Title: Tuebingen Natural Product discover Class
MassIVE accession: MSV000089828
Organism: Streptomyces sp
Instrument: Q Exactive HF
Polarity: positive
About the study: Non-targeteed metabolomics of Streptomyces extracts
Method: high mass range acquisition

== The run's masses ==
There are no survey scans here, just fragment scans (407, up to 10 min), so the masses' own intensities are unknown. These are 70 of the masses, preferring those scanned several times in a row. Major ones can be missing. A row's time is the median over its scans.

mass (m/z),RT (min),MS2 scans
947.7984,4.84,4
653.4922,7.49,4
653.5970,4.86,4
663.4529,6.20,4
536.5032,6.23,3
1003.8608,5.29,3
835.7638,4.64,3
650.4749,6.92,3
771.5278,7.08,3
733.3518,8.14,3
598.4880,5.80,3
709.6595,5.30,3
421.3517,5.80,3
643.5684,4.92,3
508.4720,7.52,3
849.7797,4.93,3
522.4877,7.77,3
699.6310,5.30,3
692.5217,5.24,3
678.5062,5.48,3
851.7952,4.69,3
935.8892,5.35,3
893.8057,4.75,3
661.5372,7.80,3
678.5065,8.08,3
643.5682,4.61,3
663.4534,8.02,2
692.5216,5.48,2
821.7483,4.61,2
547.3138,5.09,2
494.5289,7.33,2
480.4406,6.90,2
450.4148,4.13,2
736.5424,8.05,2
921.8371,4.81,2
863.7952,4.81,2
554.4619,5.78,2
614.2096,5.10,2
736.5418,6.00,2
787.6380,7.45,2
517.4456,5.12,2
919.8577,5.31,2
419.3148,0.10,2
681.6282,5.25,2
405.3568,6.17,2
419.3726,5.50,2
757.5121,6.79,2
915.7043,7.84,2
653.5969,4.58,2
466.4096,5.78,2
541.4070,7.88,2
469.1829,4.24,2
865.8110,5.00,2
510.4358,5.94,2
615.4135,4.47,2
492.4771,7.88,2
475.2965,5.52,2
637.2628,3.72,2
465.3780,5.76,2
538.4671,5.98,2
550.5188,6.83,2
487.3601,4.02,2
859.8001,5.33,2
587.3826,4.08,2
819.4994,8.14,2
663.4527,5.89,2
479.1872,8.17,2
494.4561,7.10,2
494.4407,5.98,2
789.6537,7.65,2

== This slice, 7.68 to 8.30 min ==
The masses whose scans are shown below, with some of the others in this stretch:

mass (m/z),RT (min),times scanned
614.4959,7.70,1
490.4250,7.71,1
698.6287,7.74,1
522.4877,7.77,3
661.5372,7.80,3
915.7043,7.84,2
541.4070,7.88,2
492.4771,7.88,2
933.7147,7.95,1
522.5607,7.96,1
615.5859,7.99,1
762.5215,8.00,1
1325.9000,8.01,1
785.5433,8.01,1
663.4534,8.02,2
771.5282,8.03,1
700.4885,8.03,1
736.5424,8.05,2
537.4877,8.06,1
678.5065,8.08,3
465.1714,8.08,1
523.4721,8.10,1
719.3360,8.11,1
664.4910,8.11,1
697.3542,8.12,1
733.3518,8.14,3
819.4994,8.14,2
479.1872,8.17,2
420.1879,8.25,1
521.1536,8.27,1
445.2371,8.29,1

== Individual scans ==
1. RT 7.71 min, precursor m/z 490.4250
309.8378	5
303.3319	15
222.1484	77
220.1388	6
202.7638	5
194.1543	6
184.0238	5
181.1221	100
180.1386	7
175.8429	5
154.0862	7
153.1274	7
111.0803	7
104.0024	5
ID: Ion formula C31H56NO3+; adduct and structure open. Confidence 0.91.
Fragment ions: 111.0803 C7H11O+; 153.1274 C10H17O+; 154.0862 C8H12NO2+; 180.1386 C11H18NO+; 181.1221 C11H17O2+; 194.1543 C12H20NO+; 222.1484 C13H20NO2+

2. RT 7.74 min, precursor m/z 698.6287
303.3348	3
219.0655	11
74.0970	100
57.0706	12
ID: Tentative composition C42H84NO6+. Confidence 0.80.
Fragment ions: 57.0706 C4H9+; 74.0970 C4H12N+

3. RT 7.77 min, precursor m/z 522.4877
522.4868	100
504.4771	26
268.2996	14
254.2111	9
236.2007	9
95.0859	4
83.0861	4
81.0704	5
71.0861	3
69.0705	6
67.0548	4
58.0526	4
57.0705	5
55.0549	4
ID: Best formula C33H63NO3 as [M+H]+; not identified further.
Fragment ions: 55.0549 C4H7+; 57.0705 C4H9+; 67.0548 C5H7+; 69.0705 C5H9+; 71.0861 C5H11+; 81.0704 C6H9+; 83.0861 C6H11+; 95.0859 C7H11+; 236.2007 C15H26NO+; 254.2111 C15H28NO2+; 268.2996 C18H38N+; 504.4771 C33H62NO2+ (H2O lost); 522.4868 precursor

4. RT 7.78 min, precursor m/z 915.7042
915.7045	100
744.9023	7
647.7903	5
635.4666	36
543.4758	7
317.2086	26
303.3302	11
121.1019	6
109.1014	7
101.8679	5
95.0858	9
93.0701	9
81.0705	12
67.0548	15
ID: Likely formula C57H96O7 ([M+Na]+, ion C57H96NaO7+). A better scan would help confirm this. Confidence 0.76.
Fragment ions: 67.0548 C5H7+; 81.0705 C6H9+; 93.0701 C7H9+; 95.0858 C7H11+; 109.1014 C8H13+; 121.1019 C9H13+; 317.2086 C18H30NaO3+; 543.4758 C34H64NaO3+; 915.7045 precursor

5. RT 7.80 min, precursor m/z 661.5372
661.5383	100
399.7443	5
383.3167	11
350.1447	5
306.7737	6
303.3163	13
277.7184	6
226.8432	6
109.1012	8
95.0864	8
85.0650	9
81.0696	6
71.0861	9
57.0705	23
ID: Tentative composition C39H74NaO6+. A better scan would help confirm this. Confidence 0.70.
Fragment ions: 57.0705 C4H9+; 71.0861 C5H11+; 81.0696 C6H9+; 85.0650 C5H9O+; 95.0864 C7H11+; 109.1012 C8H13+; 383.3167 C23H43O4+; 661.5383 precursor

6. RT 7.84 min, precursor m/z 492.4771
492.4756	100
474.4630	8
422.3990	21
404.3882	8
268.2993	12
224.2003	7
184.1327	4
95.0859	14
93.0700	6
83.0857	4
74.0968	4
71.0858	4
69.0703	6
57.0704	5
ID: Tentative composition C32H62NO2+. Confidence 0.79.
Fragment ions: 57.0704 C4H9+; 69.0703 C5H9+; 71.0858 C5H11+; 74.0968 C4H12N+; 83.0857 C6H11+; 93.0700 C7H9+; 95.0859 C7H11+; 184.1327 C10H18NO2+; 224.2003 C14H26NO+; 268.2993 C18H38N+; 404.3882 C27H50NO+ (C5H12O lost); 422.3990 C27H52NO2+ (C5H10 lost); 492.4756 precursor

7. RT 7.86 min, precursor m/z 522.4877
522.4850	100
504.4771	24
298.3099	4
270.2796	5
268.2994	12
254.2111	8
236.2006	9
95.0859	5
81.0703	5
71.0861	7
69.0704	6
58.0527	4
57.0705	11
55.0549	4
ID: Fragments with one fitting formula: 95.0859 C7H11+, 81.0703 C6H9+, 71.0861 C5H11+, 69.0704 C5H9+.

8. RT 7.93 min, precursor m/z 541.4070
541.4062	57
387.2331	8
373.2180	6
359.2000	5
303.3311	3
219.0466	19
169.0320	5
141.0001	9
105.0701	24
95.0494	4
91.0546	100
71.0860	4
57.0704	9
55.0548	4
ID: Ranked ion formulas (unconfirmed): C35H57O2S+, score 0.63. Assuming C35H57O2S+: assigned product ions: 169.0320 C8H9O2S+, 141.0001 C6H5O2S+, 105.0701 C8H9+, 91.0546 C7H7+, 57.0704 C4H9+.

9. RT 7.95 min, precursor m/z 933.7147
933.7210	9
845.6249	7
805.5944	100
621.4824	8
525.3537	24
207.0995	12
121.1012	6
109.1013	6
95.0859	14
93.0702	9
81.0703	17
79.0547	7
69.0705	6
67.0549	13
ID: Fragments with one fitting formula: 121.1012 C9H13+, 109.1013 C8H13+, 95.0859 C7H11+, 93.0702 C7H9+, 81.0703 C6H9+, 79.0547 C6H7+.

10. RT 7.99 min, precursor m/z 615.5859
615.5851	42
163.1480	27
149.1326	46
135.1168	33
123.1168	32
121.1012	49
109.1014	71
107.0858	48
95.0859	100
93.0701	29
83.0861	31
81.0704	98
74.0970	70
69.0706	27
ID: Tentative composition C45H75+. Confidence 0.52.
Fragment ions: 69.0706 C5H9+; 81.0704 C6H9+; 83.0861 C6H11+; 93.0701 C7H9+; 95.0859 C7H11+; 107.0858 C8H11+; 109.1014 C8H13+; 121.1012 C9H13+; 123.1168 C9H15+; 135.1168 C10H15+; 149.1326 C11H17+; 163.1480 C12H19+; 615.5851 precursor

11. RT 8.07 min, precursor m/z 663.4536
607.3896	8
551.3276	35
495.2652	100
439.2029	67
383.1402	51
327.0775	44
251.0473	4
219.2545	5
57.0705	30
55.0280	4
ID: [M+H]+ of C42H63O4P; probably Tris(2,4-di-tert-butylphenyl)phosphate, CC(C)(C)c1ccc(OP(=O)(Oc2ccc(C(C)(C)C)cc2C(C)(C)C)Oc2ccc(C(C)(C)C)cc2C(C)(C)C)c(C(C)(C)C)c1 or a near isomer. Confidence 0.80. Class: Organic phosphoric acids and derivatives.
Fragment ions: 57.0705 C4H9+; 251.0473 C12H12O4P+; 327.0775 C18H16O4P+; 383.1402 C22H24O4P+; 439.2029 C26H32O4P+; 495.2652 C30H40O4P+; 551.3276 C34H48O4P+
Ranked candidates for C42H63O4P [M+H]+: 0.31 Tris(2,4-di-tert-butylphenyl)phosphate, CC(C)(C)c1ccc(OP(=O)(Oc2ccc(C(C)(C)C)cc2C(C)(C)C)Oc2ccc(C(C)(C)C)cc2C(C)(C)C)c(C(C)(C)C)c1; 0.05 tris(3,5-ditert-butylphenyl) phosphate, CC(C)(C)c1cc(OP(=O)(Oc2cc(C(C)(C)C)cc(C(C)(C)C)c2)Oc2cc(C(C)(C)C)cc(C(C)(C)C)c2)cc(C(C)(C)C)c1; 0.05 tris[2-(2,4,4-trimethylpentan-2-yl)phenyl] phosphate, CC(C)(C)CC(C)(C)c1ccccc1OP(=O)(Oc1ccccc1C(C)(C)CC(C)(C)C)Oc1ccccc1C(C)(C)CC(C)(C)C; 0.59 none of these

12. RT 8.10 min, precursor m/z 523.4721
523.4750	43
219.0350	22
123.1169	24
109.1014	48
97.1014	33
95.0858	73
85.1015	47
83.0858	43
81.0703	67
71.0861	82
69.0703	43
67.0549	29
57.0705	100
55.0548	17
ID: Likely formula C33H64O5 ([M+H-H2O]+, ion C33H63O4+). Confidence 0.93. Class: Glycerolipids.
Fragment ions: 55.0548 C4H7+; 57.0705 C4H9+; 67.0549 C5H7+; 69.0703 C5H9+; 71.0861 C5H11+; 81.0703 C6H9+; 83.0858 C6H11+; 85.1015 C6H13+; 95.0858 C7H11+; 97.1014 C7H13+; 109.1014 C8H13+; 123.1169 C9H15+; 523.4750 precursor

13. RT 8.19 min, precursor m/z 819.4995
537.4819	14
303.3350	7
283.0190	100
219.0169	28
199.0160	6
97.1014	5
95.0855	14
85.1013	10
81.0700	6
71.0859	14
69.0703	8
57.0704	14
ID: Fragments with one fitting formula: 97.1014 C7H13+, 95.0855 C7H11+, 85.1013 C6H13+, 81.0700 C6H9+, 71.0859 C5H11+, 69.0703 C5H9+, 57.0704 C4H9+.

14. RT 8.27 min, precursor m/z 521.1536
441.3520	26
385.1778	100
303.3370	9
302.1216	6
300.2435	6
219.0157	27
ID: Unknown.

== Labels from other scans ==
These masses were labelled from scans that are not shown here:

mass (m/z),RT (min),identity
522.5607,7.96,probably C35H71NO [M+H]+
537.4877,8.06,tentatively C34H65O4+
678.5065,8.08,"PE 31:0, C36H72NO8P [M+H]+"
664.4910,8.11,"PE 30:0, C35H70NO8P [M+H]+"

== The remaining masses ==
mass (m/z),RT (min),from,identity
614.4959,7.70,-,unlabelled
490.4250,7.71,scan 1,C31H56NO3+
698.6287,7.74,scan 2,tentatively C42H84NO6+
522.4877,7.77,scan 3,probably C33H63NO3 [M+H]+
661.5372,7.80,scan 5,tentatively C39H74NaO6+
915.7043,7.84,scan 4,probably C57H96O7 [M+Na]+
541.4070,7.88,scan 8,unlabelled
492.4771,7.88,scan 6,tentatively C32H62NO2+
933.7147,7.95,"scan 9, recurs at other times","unlabelled (perhaps background, or a peak's tail)"
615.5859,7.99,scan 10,tentatively C45H75+
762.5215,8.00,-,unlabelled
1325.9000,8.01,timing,"probably [2M+H]+ of the molecule that gives 663.4534 (likely Tris(2,4-di-tert-butylphenyl)phosphate or an isomer), usually a lab contaminant"
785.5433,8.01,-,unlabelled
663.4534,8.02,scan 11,"likely Tris(2,4-di-tert-butylphenyl)phosphate or an isomer, C42H63O4P [M+H]+, usually a lab contaminant"
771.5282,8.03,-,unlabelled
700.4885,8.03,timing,probably [M+Na]+ of the molecule that gives 678.5065 (PE 31:0)
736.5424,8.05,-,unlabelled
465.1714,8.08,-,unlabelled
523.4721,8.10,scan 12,probably C33H64O5 [M+H-H2O]+
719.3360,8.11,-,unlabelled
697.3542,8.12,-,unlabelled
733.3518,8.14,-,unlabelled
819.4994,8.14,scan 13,unlabelled
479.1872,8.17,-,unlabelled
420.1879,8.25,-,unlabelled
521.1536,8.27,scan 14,unlabelled
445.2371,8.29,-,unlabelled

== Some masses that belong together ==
- At 8.02 min, 2 masses probably come from one molecule, likely Tris(2,4-di-tert-butylphenyl)phosphate or an isomer (C42H63O4P), usually a lab contaminant: 663.4534 [M+H]+ and 1325.9000 [2M+H]+.
- At 8.08 min, 2 masses probably come from one molecule, PE 31:0 (C36H72NO8P): 678.5065 [M+H]+ and 700.4885 [M+Na]+.